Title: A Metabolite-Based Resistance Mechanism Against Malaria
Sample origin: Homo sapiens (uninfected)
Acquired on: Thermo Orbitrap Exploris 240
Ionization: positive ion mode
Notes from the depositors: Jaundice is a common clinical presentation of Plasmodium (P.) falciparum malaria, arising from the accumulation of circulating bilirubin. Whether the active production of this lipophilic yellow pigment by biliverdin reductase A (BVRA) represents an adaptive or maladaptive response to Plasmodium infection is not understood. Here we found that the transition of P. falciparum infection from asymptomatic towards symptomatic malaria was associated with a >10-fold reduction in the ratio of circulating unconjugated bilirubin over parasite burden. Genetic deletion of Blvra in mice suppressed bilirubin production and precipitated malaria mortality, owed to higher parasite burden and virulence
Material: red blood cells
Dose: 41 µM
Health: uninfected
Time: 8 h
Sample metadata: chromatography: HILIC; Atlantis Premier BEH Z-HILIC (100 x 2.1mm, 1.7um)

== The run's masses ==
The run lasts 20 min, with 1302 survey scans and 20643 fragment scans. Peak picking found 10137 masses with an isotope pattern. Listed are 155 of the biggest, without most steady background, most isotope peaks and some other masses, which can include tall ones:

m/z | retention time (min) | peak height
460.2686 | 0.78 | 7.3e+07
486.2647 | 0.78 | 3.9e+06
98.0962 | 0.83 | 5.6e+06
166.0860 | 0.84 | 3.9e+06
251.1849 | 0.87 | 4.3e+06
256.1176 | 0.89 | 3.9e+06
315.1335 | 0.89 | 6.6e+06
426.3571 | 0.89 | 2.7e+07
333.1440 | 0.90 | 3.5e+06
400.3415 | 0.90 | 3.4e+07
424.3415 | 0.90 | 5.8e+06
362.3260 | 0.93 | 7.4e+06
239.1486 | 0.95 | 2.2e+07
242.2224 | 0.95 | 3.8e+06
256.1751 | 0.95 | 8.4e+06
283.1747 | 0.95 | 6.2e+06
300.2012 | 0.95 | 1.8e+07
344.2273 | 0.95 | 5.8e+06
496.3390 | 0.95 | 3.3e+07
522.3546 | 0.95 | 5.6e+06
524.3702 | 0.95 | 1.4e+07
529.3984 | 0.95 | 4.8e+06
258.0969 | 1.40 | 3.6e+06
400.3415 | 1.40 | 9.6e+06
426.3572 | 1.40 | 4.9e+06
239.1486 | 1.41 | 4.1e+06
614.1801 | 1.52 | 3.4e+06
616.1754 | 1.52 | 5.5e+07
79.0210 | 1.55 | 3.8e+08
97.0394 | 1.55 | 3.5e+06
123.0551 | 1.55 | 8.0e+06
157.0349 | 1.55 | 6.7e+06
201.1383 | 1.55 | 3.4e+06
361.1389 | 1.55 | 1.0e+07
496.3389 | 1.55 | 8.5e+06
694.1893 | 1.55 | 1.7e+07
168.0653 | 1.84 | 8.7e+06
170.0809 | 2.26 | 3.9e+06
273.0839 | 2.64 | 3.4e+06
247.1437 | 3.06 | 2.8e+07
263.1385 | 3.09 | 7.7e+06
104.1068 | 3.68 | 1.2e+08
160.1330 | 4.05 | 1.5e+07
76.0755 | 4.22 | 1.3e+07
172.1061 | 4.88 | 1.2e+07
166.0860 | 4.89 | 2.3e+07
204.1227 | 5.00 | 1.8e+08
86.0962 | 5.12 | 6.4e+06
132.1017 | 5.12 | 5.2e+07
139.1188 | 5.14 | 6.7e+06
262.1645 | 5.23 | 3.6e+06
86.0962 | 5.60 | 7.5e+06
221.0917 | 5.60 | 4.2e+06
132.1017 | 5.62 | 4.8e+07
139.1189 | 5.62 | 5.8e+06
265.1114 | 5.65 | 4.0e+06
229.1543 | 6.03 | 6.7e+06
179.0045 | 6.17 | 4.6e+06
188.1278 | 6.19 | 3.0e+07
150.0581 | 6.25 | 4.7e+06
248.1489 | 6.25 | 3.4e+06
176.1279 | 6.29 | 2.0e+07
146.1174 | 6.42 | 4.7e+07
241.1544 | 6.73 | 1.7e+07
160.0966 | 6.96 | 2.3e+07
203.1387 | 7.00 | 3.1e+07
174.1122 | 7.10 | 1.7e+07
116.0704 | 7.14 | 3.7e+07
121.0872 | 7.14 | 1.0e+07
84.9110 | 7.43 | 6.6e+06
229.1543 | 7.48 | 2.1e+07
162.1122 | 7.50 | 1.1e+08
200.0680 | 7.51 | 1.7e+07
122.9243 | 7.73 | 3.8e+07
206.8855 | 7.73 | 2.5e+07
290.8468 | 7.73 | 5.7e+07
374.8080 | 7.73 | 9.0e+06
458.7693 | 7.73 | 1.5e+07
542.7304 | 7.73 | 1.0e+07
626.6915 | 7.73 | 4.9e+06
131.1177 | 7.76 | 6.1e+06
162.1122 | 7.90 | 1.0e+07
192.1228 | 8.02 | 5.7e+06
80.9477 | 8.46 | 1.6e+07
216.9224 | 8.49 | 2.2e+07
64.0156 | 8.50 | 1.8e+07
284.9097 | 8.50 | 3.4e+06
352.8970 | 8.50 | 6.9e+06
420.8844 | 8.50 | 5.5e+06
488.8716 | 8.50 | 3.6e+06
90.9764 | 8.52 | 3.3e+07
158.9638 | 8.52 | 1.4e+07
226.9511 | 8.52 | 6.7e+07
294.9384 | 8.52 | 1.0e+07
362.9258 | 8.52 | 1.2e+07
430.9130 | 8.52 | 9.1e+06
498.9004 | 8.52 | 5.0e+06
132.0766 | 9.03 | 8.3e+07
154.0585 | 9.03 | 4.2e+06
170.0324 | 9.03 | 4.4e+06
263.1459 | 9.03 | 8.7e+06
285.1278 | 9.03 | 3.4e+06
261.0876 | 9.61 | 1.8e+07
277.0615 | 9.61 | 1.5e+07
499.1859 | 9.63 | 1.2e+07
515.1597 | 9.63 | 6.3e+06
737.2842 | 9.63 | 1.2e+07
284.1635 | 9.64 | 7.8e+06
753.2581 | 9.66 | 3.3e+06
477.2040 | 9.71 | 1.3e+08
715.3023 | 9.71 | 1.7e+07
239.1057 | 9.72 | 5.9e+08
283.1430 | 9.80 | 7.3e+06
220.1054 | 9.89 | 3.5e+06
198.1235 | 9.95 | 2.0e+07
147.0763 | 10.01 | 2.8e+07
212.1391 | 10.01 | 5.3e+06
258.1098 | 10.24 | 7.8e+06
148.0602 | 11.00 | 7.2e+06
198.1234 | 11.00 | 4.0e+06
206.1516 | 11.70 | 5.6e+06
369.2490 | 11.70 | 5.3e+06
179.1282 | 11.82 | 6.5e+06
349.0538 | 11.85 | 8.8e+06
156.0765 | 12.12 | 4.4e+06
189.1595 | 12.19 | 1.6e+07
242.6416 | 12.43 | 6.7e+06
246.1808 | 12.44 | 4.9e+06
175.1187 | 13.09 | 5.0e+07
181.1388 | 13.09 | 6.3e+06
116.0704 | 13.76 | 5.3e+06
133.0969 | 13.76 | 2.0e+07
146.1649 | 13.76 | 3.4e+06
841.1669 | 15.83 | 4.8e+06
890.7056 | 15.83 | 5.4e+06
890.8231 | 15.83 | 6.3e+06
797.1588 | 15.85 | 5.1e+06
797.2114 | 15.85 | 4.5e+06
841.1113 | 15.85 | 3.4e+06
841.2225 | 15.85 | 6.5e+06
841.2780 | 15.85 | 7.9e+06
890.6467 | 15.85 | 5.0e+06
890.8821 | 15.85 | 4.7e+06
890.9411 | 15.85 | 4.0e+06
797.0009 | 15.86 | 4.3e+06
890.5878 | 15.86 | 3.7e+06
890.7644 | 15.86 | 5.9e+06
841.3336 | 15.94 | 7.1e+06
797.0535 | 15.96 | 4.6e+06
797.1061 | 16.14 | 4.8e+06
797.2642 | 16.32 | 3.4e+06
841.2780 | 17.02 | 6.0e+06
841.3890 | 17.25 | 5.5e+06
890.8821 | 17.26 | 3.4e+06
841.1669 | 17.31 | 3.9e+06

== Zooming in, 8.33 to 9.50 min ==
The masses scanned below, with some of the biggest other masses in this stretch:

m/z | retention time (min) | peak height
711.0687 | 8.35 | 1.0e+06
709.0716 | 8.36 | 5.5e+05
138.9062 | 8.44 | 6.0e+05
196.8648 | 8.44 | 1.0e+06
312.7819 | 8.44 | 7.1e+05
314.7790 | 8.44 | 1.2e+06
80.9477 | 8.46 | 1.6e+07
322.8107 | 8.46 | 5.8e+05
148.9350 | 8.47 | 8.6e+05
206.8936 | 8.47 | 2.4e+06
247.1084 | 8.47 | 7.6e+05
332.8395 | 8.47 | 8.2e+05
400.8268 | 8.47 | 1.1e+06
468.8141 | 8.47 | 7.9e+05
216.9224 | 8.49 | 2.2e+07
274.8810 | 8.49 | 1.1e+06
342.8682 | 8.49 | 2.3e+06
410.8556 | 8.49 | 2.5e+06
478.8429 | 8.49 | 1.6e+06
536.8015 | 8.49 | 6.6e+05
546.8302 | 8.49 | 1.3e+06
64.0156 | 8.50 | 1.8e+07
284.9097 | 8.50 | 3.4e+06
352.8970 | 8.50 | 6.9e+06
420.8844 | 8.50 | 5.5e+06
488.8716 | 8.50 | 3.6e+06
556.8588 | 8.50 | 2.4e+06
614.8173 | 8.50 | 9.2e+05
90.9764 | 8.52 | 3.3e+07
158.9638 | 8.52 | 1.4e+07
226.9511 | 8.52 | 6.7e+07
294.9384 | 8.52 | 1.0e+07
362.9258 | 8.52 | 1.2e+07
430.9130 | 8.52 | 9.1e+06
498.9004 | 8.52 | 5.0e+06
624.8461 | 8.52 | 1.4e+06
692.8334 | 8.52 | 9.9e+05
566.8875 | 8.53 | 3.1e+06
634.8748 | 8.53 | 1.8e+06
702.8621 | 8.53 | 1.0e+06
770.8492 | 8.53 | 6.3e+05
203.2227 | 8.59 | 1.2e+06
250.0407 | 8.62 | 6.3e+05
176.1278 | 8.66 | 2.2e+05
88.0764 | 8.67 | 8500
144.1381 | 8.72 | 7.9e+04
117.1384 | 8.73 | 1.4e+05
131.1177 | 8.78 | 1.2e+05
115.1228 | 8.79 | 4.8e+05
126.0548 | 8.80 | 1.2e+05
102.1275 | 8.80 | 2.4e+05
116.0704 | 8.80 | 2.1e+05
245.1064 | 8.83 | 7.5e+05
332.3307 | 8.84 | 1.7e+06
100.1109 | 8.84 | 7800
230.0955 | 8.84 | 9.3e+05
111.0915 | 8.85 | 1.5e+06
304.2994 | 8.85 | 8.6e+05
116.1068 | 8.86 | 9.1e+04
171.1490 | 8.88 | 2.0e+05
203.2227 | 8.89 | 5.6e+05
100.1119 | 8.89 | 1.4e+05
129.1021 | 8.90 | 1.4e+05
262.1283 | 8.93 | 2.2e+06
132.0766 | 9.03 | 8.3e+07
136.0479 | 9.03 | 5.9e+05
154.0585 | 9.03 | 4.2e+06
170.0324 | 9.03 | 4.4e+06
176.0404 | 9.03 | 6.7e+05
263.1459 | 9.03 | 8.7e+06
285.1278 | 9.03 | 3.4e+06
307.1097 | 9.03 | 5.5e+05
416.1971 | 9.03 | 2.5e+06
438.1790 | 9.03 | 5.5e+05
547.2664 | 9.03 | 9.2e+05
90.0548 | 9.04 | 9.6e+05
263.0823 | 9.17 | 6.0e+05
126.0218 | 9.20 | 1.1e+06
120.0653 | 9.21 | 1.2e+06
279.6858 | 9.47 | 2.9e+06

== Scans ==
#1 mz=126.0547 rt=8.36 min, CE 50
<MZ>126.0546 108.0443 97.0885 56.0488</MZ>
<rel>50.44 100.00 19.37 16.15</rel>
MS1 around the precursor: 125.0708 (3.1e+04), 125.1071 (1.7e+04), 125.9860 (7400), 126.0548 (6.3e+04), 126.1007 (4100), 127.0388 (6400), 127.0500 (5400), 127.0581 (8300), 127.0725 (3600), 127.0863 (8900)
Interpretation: Ion C6H8NO2+, likely [M+H]+ of C6H7NO2; structure open.
Peak assignments:
56.0488 C3H6N+ loss of C3H2O2
108.0443 C6H6NO+ loss of H2O
126.0546 C6H8NO2+ (precursor)

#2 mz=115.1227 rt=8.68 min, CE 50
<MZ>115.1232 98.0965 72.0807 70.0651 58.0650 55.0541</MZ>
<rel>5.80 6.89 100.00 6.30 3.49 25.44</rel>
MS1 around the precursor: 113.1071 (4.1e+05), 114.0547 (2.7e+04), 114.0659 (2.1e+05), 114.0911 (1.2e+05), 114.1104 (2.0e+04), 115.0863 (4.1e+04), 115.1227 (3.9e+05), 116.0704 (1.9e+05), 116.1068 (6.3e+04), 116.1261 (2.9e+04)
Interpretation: Ion C6H15N2+, likely [M+H]+ of C6H14N2; structure open.
Peak assignments:
55.0541 C4H7+ loss of C2H8N2
70.0651 C4H8N+ loss of C2H7N
72.0807 C4H10N+ loss of C2H5N
98.0965 C6H12N+ loss of NH3
115.1232 C6H15N2+ (precursor)
Structure candidates for C6H14N2 [M+H]+, most likely first:
2,4,5-trimethylimidazolidine, CC1NC(C)C(C)N1 5%
2-methyl-1,3-diazepane, CC1NCCCCN1 4%
N'-ethenylbutane-1,4-diamine, C=CNCCCCN 4%
2-(aziridin-1-yl)-2-methylpropan-1-amine, CC(C)(CN)N1CC1 3%
not listed 84%

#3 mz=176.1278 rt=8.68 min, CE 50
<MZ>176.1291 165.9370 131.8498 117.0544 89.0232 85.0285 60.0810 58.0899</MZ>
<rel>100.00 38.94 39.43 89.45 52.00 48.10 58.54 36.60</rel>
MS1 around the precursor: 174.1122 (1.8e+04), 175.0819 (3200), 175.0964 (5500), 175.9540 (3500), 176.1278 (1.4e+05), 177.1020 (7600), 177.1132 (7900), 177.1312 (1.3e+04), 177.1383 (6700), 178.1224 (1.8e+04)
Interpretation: Composition C8H18NO3+; not identified further.
Peak assignments:
60.0810 C3H10N+ loss of C5H8O3
85.0285 C4H5O2+
89.0232 C3H5O3+ loss of C5H13N
117.0544 C5H9O3+ loss of C3H9N
176.1291 C8H18NO3+ (precursor)
Structure candidates for C8H18NO3 [M]+, most likely first:
COC(=O)C(O)CC[N+](C)(C)C (in silico) 6%
(3-carboxy-3-methoxypropyl)-trimethylazanium, COC(CC[N+](C)(C)C)C(=O)O 4%
not listed 90%

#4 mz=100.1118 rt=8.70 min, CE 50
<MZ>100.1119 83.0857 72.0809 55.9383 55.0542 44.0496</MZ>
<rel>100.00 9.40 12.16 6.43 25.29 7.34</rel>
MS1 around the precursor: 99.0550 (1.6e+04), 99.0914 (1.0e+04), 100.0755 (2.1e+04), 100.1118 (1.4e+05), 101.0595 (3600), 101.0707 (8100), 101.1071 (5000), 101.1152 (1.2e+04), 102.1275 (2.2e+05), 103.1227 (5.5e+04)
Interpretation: Composition C6H14N+; not identified further.
Peak assignments:
44.0496 C2H6N+ loss of C4H8
55.0542 C4H7+ loss of C2H7N
72.0809 C4H10N+ loss of C2H4
83.0857 C6H11+ loss of NH3
100.1119 C6H14N+ (precursor)

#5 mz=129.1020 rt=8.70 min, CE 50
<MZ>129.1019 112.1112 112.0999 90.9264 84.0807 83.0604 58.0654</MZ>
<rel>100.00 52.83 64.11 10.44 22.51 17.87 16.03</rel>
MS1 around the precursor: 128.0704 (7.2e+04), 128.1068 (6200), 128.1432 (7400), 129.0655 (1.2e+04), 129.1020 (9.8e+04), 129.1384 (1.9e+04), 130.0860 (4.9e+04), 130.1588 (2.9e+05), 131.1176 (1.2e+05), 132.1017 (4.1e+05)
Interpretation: Composition C6H13N2O+; not identified further.
Peak assignments:
58.0654 C3H8N+ loss of C3H5NO
83.0604 C4H7N2+ loss of C2H6O
84.0807 C5H10N+ loss of CH3NO
129.1019 C6H13N2O+ (precursor)
Structure candidates for C6H12N2O [M+H]+, most likely first:
1-oxido-4-aza-1-azoniabicyclo[2.2.2]octane, [O-][N+]12CCN(CC1)CC2 22%
6-hydroxy-1,6-diazabicyclo[3.2.1]octane, ON1CN2CCCC1C2 4%
not listed 74%

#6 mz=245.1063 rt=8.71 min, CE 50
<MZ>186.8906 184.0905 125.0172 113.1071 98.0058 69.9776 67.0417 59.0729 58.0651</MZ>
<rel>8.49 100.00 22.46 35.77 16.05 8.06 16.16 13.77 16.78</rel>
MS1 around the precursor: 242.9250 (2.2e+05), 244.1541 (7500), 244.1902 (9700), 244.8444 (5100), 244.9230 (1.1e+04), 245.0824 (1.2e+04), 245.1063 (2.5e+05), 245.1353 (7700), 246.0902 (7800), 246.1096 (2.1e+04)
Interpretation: Composition C9H17N4O2S+; not identified further.
Peak assignments:
58.0651 C3H8N+ loss of C6H9N3O2S
98.0058 C4H4NS+ loss of C5H13N3O2
113.1071 C6H13N2+ loss of C3H4N2O2S
125.0172 C5H5N2S+ loss of C4H12N2O2
184.0905 C8H14N3S+ loss of CH3NO2

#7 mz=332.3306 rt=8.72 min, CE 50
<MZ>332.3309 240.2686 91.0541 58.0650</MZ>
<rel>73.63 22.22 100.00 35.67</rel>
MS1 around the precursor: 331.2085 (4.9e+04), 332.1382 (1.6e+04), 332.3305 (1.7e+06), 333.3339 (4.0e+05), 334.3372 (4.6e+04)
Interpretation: Composition C23H42N+; not identified further. Likely class: Benzene and substituted derivatives.
Peak assignments:
58.0650 C3H8N+
91.0541 C7H7+
240.2686 C16H34N+ loss of C7H8
332.3309 C23H42N+ (precursor)

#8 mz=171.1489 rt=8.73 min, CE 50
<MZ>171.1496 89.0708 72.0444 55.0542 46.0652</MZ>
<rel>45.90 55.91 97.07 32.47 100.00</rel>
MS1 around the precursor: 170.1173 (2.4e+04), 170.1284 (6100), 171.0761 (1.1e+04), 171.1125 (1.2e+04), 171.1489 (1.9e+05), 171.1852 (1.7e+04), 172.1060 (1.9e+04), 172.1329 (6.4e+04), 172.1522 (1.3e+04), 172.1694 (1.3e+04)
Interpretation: Ion C9H19N2O+, likely [M+H]+ of C9H18N2O; structure open. Likely class: Organic carbonic acids and derivatives.
Peak assignments:
46.0652 C2H8N+ loss of C7H11NO
55.0542 C4H7+ loss of C5H12N2O
72.0444 C3H6NO+ loss of C6H13N
89.0708 C3H9N2O+ loss of C6H10
171.1496 C9H19N2O+ (precursor)
Structure candidates for C9H18N2O [M+H]+, most likely first:
3-Cyclohexyl-1,1-dimethylurea, CN(C)C(=O)NC1CCCCC1 31%
not listed 69%

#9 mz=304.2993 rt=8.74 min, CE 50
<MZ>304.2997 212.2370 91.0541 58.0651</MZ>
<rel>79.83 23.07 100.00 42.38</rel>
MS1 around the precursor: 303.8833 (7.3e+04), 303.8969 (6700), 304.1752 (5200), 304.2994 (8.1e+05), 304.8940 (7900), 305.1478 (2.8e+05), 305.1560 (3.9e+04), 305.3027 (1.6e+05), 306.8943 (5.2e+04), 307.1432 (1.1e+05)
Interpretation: Composition C21H38N+; not identified further. Likely class: Benzene and substituted derivatives.
Peak assignments:
58.0651 C3H8N+
91.0541 C7H7+
212.2370 C14H30N+ loss of C7H8
304.2997 C21H38N+ (precursor)

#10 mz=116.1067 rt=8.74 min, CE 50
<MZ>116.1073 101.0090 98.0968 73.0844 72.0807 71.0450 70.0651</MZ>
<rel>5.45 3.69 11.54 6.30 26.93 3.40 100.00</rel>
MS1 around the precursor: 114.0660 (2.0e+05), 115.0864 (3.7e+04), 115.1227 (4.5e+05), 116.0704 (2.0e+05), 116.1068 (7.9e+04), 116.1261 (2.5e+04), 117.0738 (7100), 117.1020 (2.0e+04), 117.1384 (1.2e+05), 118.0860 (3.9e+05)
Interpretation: Composition C6H14NO+; not identified further.
Peak assignments:
70.0651 C4H8N+ loss of C2H6O
72.0807 C4H10N+ loss of C2H4O
98.0968 C6H12N+ loss of H2O
116.1073 C6H14NO+ (precursor)

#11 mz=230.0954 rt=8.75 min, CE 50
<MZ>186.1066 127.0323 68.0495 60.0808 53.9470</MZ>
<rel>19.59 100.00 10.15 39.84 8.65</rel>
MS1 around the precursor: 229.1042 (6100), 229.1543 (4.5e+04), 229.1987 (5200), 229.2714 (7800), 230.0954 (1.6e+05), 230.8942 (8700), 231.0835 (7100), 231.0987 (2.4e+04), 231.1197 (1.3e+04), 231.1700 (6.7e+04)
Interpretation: Composition C9H16N3O2S+; not identified further. Likely class: Carboxylic acids and derivatives.
Peak assignments:
60.0808 C3H10N+ loss of C6H6N2O2S
68.0495 C4H6N+ loss of C5H10N2O2S
127.0323 C5H7N2S+ loss of C4H9NO2
186.1066 C8H16N3S+ loss of CO2

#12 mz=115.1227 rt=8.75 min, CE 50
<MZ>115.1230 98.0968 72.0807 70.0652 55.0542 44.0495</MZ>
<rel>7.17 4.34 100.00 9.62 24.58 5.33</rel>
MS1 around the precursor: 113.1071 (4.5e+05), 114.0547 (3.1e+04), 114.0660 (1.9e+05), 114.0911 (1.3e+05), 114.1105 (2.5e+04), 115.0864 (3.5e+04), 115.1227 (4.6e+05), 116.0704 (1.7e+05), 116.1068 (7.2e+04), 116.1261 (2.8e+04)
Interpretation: Ion C6H15N2+, likely [M+H]+ of C6H14N2; structure open.
Peak assignments:
44.0495 C2H6N+ loss of C4H9N
55.0542 C4H7+ loss of C2H8N2
70.0652 C4H8N+ loss of C2H7N
72.0807 C4H10N+ loss of C2H5N
98.0968 C6H12N+ loss of NH3
115.1230 C6H15N2+ (precursor)
Structure candidates for C6H14N2 [M+H]+, most likely first:
2,4,5-trimethylimidazolidine, CC1NC(C)C(C)N1 5%
2-methyl-1,3-diazepane, CC1NCCCCN1 4%
N'-ethenylbutane-1,4-diamine, C=CNCCCCN 4%
2-(aziridin-1-yl)-2-methylpropan-1-amine, CC(C)(CN)N1CC1 3%
not listed 84%

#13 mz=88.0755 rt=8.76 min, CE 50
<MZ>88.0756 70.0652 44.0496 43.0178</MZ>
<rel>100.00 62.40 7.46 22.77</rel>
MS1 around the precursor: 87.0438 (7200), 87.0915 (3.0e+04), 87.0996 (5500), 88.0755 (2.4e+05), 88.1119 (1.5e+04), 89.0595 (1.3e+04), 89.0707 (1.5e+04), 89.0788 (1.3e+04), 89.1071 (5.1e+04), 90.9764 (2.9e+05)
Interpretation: Ion C4H10NO+, likely [M+H]+ of C4H9NO; structure open.
Peak assignments:
43.0178 C2H3O+ loss of C2H7N
44.0496 C2H6N+ loss of C2H4O
70.0652 C4H8N+ loss of H2O
88.0756 C4H10NO+ (precursor)
Structure candidates for C4H9NO [M+H]+, most likely first:
Dimethylacetamide, CC(=O)N(C)C 9%
3-aminobutan-2-one, CC(=O)C(C)N 5%
not listed 86%

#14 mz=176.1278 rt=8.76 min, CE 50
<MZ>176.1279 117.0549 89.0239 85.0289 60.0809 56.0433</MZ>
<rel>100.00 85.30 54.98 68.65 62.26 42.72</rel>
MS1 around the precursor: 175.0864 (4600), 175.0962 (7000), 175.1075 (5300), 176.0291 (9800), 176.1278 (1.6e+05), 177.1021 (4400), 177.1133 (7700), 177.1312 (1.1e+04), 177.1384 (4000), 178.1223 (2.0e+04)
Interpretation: Ion C8H18NO3+, likely [M+H]+ of C8H17NO3; structure open.
Peak assignments:
60.0809 C3H10N+ loss of C5H8O3
85.0289 C4H5O2+
89.0239 C3H5O3+ loss of C5H13N
117.0549 C5H9O3+ loss of C3H9N
176.1279 C8H18NO3+ (precursor)

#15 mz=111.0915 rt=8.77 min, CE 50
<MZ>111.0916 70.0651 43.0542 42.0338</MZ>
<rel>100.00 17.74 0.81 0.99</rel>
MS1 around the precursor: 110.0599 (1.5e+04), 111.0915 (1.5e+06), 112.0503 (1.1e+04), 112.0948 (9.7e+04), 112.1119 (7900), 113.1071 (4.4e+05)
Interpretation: Composition C6H11N2+; not identified further.
Peak assignments:
42.0338 C2H4N+ loss of C4H7N
43.0542 C3H7+ loss of C3H4N2
70.0651 C4H8N+ loss of C2H3N
111.0916 C6H11N2+ (precursor)

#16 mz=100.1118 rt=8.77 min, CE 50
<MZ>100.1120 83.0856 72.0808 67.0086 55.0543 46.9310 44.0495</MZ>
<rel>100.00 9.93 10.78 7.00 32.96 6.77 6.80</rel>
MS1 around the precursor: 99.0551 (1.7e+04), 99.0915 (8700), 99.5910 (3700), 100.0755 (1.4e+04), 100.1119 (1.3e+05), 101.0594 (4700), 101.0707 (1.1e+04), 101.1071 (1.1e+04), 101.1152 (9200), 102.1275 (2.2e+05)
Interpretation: Composition C6H14N+; not identified further. Likely class: Organonitrogen compounds.
Peak assignments:
44.0495 C2H6N+ loss of C4H8
55.0543 C4H7+ loss of C2H7N
72.0808 C4H10N+ loss of C2H4
83.0856 C6H11+ loss of NH3
100.1120 C6H14N+ (precursor)

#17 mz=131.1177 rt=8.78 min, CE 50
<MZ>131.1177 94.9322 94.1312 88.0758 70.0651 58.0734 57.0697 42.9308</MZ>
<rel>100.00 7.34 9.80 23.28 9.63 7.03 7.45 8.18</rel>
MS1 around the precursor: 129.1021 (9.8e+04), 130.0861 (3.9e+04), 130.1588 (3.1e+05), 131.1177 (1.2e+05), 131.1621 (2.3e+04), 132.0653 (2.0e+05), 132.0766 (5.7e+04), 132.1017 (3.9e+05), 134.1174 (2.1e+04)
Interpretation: Composition C6H15N2O+; not identified further.
Peak assignments:
57.0697 C4H9+ loss of C2H6N2O
70.0651 C4H8N+ loss of C2H7NO
88.0758 C4H10NO+ loss of C2H5N
131.1177 C6H15N2O+ (precursor)

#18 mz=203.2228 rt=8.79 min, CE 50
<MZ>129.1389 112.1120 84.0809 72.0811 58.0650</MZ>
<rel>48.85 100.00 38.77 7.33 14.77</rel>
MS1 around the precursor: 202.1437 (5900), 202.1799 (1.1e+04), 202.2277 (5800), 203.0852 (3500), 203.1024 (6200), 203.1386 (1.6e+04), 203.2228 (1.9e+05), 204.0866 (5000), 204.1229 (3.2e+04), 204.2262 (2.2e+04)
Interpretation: Spermine, C10H26N4, [M+H]+, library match (level 2). SMILES NCCCNCCCCNCCCN. (Organonitrogen compounds).
Peak assignments:
58.0650 C3H8N+ loss of C7H19N3
72.0811 C4H10N+ loss of C6H17N3
84.0809 C5H10N+
129.1389 C7H17N2+ from *CCCCNCCCN

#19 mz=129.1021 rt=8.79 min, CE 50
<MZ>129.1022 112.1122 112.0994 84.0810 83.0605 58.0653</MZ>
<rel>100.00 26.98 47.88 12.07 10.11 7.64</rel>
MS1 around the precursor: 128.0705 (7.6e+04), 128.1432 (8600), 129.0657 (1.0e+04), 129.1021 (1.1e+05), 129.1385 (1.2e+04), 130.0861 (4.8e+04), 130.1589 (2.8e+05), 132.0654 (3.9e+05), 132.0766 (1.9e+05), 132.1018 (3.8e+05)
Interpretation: Composition C6H13N2O+; not identified further.
Peak assignments:
58.0653 C3H8N+ loss of C3H5NO
83.0605 C4H7N2+ loss of C2H6O
84.0810 C5H10N+ loss of CH3NO
129.1022 C6H13N2O+ (precursor)
Structure candidates for C6H12N2O [M+H]+, most likely first:
1-oxido-4-aza-1-azoniabicyclo[2.2.2]octane, [O-][N+]12CCN(CC1)CC2 22%
6-hydroxy-1,6-diazabicyclo[3.2.1]octane, ON1CN2CCCC1C2 4%
not listed 74%

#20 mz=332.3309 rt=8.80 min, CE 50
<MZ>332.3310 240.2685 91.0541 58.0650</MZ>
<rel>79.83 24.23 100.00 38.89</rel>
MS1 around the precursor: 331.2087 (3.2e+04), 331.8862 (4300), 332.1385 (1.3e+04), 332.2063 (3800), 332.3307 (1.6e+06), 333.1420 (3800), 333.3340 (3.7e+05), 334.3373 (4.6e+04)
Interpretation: Composition C23H42N+; not identified further. Likely class: Benzene and substituted derivatives.
Peak assignments:
58.0650 C3H8N+
91.0541 C7H7+
240.2685 C16H34N+ loss of C7H8
332.3310 C23H42N+ (precursor)

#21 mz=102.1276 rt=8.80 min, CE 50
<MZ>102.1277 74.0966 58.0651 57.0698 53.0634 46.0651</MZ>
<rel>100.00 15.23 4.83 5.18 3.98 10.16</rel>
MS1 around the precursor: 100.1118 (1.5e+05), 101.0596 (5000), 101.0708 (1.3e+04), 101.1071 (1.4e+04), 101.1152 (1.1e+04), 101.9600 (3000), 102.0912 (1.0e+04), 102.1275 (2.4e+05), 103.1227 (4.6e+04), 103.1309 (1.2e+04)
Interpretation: Composition C6H16N+; not identified further. Likely class: Organonitrogen compounds.
Peak assignments:
46.0651 C2H8N+ loss of C4H8
57.0698 C4H9+ loss of C2H7N
58.0651 C3H8N+ loss of C3H8
74.0966 C4H12N+ loss of C2H4
102.1277 C6H16N+ (precursor)

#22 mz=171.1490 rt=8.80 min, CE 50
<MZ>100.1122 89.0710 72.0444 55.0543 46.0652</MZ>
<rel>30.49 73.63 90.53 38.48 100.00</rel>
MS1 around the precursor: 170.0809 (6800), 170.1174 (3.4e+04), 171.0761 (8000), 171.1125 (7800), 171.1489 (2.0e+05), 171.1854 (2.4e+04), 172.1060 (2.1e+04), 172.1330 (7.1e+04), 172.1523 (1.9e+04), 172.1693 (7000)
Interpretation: C9H18N2O, seen as [M+H]+; assigned to 3-Cyclohexyl-1,1-dimethylurea, CN(C)C(=O)NC1CCCCC1. Likely class: Organic carbonic acids and derivatives.
Peak assignments:
46.0652 C2H8N+ loss of C7H11NO
55.0543 C4H7+ loss of C5H12N2O
72.0444 C3H6NO+ loss of C6H13N
89.0710 C3H9N2O+ loss of C6H10
100.1122 C6H14N+ from *NC1CCCCC1
Structure candidates for C9H18N2O [M+H]+, most likely first:
3-Cyclohexyl-1,1-dimethylurea, CN(C)C(=O)NC1CCCCC1 91%
not listed 9%

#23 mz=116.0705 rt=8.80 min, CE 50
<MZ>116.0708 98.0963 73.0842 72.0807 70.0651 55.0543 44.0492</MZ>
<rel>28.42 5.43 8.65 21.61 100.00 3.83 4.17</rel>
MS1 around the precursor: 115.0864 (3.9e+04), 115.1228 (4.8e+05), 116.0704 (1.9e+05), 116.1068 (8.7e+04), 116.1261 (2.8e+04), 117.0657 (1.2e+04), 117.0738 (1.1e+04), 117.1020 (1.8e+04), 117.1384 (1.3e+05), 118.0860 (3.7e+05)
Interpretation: C5H9NO2, seen as [M+H]+; assigned to Proline, O=C(O)C1CCCN1. Likely class: Carboxylic acids and derivatives.
Peak assignments:
44.0492 C2H6N+ loss of C3H4O2
70.0651 C4H8N+ pyrrolinium (proline/pyrrolidine immonium)
72.0807 C4H10N+ loss of CO2
116.0708 C5H10NO2+ (precursor)
Structure candidates for C5H9NO2 [M+H]+, most likely first:
Proline, O=C(O)C1CCCN1 95%
not listed 5%

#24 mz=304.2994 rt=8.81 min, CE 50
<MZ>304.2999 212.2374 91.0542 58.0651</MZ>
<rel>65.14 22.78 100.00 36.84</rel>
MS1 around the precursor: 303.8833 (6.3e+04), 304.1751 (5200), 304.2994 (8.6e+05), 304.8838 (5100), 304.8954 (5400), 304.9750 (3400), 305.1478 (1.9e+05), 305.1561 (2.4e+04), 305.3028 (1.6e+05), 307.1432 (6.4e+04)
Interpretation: Composition C21H38N+; not identified further. Likely class: Benzene and substituted derivatives.
Peak assignments:
58.0651 C3H8N+
91.0542 C7H7+
212.2374 C14H30N+ loss of C7H8
304.2999 C21H38N+ (precursor)

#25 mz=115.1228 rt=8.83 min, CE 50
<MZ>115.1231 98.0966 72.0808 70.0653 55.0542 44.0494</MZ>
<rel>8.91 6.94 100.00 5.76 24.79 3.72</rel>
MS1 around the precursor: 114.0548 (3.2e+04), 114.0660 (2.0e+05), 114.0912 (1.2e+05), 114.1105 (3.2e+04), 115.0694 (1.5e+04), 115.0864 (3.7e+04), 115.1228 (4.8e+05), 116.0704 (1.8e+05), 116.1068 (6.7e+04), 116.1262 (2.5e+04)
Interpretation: Ion C6H15N2+, likely [M+H]+ of C6H14N2; structure open.
Peak assignments:
55.0542 C4H7+ loss of C2H8N2
70.0653 C4H8N+ loss of C2H7N
72.0808 C4H10N+ loss of C2H5N
98.0966 C6H12N+ loss of NH3
115.1231 C6H15N2+ (precursor)
Structure candidates for C6H14N2 [M+H]+, most likely first:
2,4,5-trimethylimidazolidine, CC1NC(C)C(C)N1 5%
2-methyl-1,3-diazepane, CC1NCCCCN1 4%
N'-ethenylbutane-1,4-diamine, C=CNCCCCN 4%
2-(aziridin-1-yl)-2-methylpropan-1-amine, CC(C)(CN)N1CC1 3%
not listed 84%

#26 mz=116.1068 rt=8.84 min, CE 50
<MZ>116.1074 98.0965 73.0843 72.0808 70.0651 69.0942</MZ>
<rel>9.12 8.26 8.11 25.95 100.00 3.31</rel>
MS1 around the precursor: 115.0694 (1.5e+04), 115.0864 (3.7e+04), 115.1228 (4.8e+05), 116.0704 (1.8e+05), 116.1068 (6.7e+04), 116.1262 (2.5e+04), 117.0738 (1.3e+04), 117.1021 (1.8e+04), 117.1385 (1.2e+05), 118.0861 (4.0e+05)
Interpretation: Composition C6H14NO+; not identified further.
Peak assignments:
70.0651 C4H8N+ loss of C2H6O
72.0808 C4H10N+ loss of C2H4O
98.0965 C6H12N+ loss of H2O
116.1074 C6H14NO+ (precursor)

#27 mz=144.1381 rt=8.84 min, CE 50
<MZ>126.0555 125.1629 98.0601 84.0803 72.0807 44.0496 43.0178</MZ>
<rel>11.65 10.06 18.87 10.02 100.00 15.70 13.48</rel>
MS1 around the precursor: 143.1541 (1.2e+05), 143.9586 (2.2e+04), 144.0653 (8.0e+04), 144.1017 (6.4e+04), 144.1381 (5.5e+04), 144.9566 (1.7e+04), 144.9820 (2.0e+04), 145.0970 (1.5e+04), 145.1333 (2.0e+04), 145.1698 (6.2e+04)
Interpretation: Composition C8H18NO+; not identified further.
Peak assignments:
43.0178 C2H3O+ loss of C6H15N
44.0496 C2H6N+ loss of C6H12O
72.0807 C4H10N+ loss of C4H8O
84.0803 C5H10N+ loss of C3H8O

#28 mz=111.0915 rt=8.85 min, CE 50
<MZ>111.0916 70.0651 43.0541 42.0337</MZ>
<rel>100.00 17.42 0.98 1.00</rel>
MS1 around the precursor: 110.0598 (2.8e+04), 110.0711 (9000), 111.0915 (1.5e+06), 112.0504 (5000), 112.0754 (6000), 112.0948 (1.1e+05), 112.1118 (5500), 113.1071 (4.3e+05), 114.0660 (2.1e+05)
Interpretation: Composition C6H11N2+; not identified further.
Peak assignments:
42.0337 C2H4N+ loss of C4H7N
43.0541 C3H7+ loss of C3H4N2
70.0651 C4H8N+ loss of C2H3N
111.0916 C6H11N2+ (precursor)

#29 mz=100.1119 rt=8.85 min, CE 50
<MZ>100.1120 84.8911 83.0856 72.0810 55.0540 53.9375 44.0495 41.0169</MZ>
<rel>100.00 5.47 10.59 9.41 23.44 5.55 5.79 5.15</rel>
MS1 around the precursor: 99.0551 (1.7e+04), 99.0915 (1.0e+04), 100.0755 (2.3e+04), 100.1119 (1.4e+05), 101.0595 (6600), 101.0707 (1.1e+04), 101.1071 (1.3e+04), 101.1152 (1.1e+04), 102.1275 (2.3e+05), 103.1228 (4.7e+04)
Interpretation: Composition C6H14N+; not identified further.
Peak assignments:
44.0495 C2H6N+ loss of C4H8
55.0540 C4H7+ loss of C2H7N
72.0810 C4H10N+ loss of C2H4
83.0856 C6H11+ loss of NH3
100.1120 C6H14N+ (precursor)

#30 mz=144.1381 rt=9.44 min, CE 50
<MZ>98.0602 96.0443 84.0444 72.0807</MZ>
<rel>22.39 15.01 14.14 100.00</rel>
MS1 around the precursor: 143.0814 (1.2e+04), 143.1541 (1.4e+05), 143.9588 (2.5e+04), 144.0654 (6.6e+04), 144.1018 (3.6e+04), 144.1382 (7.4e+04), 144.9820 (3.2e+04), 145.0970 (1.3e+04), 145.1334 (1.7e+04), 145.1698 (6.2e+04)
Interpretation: Ion C8H18NO+, likely [M+H]+ of C8H17NO; structure open. The spectrum may be mixed.
Peak assignments:
72.0807 C4H10N+ loss of C4H8O

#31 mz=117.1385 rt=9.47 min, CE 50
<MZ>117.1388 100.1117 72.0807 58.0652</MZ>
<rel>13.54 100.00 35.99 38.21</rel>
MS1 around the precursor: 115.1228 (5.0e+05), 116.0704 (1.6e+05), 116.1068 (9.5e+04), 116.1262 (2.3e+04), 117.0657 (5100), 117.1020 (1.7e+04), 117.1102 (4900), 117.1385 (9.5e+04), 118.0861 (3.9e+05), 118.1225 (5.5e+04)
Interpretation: Ion C6H17N2+, likely [M+H]+ of C6H16N2; structure open. Likely class: Organonitrogen compounds.
Peak assignments:
58.0652 C3H8N+ loss of C3H9N
72.0807 C4H10N+ loss of C2H7N
100.1117 C6H14N+ loss of NH3
117.1388 C6H17N2+ (precursor)

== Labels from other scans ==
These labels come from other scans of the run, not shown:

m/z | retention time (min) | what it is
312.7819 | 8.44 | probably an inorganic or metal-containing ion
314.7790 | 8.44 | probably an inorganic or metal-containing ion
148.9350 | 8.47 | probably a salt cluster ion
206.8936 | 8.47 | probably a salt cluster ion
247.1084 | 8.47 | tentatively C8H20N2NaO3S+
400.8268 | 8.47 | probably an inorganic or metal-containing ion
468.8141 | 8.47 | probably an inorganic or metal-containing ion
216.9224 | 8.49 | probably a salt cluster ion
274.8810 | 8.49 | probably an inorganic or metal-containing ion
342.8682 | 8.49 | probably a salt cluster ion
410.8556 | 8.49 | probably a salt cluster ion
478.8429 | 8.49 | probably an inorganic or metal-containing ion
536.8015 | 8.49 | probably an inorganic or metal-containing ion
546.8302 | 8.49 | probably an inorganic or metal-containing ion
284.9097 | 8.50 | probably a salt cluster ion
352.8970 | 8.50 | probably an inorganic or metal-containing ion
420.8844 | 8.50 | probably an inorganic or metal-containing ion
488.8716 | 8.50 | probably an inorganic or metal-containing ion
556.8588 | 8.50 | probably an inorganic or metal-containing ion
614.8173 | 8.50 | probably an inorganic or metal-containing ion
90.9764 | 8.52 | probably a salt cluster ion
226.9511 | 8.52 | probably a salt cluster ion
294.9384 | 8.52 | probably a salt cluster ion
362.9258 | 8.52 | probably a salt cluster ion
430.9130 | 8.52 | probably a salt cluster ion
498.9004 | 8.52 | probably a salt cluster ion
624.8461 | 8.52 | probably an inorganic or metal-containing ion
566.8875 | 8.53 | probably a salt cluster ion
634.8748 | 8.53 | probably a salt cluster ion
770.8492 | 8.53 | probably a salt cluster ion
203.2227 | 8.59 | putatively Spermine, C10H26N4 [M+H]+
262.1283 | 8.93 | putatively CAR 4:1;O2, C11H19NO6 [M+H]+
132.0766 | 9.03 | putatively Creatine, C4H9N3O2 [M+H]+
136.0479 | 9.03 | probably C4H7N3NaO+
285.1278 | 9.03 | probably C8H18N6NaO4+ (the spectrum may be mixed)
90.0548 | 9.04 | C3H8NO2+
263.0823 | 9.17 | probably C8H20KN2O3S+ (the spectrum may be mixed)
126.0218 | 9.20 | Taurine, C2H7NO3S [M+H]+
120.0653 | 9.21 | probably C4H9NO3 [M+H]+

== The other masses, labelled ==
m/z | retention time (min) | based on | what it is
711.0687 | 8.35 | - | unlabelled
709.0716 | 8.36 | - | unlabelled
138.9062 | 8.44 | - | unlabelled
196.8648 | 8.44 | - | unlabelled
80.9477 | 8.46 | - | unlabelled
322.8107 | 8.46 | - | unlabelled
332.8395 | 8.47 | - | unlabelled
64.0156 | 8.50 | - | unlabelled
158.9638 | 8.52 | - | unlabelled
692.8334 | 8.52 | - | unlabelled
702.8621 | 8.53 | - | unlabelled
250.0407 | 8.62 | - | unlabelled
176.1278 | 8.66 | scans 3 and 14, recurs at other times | probably C8H17NO3 [M+H]+ (perhaps background, or a peak's tail)
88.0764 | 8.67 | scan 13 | probably C4H9NO [M+H]+
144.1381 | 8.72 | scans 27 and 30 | probably C8H17NO [M+H]+ (the spectrum may be mixed)
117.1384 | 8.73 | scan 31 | probably C6H16N2 [M+H]+
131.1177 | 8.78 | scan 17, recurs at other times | C6H15N2O+ (perhaps background, or a peak's tail)
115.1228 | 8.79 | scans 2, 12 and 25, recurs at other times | probably C6H14N2 [M+H]+ (perhaps background, or a peak's tail)
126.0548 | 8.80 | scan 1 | probably C6H7NO2 [M+H]+
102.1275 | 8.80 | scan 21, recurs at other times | C6H16N+ (perhaps background, or a peak's tail)
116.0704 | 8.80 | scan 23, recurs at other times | Proline, C5H9NO2 [M+H]+ (perhaps background, or a peak's tail)
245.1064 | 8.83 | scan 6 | C9H17N4O2S+
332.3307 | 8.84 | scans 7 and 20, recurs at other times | C23H42N+ (perhaps background, or a peak's tail)
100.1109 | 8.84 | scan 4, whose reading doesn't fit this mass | unlabelled
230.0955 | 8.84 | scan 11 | C9H16N3O2S+
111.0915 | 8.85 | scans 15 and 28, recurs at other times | C6H11N2+ (perhaps background, or a peak's tail)
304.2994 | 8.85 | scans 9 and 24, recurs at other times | C21H38N+ (perhaps background, or a peak's tail)
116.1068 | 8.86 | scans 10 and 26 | C6H14NO+
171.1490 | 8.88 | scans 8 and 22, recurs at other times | 3-Cyclohexyl-1,1-dimethylurea, C9H18N2O [M+H]+ (perhaps background, or a peak's tail)
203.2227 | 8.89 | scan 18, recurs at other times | putatively Spermine, C10H26N4 [M+H]+ (perhaps background, or a peak's tail)
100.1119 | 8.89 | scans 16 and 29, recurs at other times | C6H14N+ (perhaps background, or a peak's tail)
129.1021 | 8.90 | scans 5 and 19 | C6H13N2O+
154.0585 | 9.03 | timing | probably [M+Na]+ of the molecule that gives 132.0766 (putatively Creatine)
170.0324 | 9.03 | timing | probably [M+K]+ of the molecule that gives 132.0766 (putatively Creatine)
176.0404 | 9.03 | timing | probably [M+2Na-H]+ of the molecule that gives 132.0766 (putatively Creatine)
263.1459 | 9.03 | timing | probably [2M+H]+ of the molecule that gives 132.0766 (putatively Creatine)
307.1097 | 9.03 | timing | probably [M+2Na-H]+ of the molecule that gives 285.1278 (C8H18N6O4)
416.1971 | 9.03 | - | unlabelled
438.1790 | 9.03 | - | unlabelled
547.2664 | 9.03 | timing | probably [2M+Na]+ of the molecule that gives 285.1278 (C8H18N6O4)
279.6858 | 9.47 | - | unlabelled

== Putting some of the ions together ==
- At 9.03 min, 5 masses probably come from one molecule, putatively Creatine (C4H9N3O2): 132.0766 [M+H]+, 154.0585 [M+Na]+, 170.0324 [M+K]+, 176.0404 [M+2Na-H]+ and 263.1459 [2M+H]+.
- At 9.03 min, 3 masses probably come from one molecule, C8H18N6O4: 285.1278 [M+Na]+, 307.1097 [M+2Na-H]+ and 547.2664 [2M+Na]+.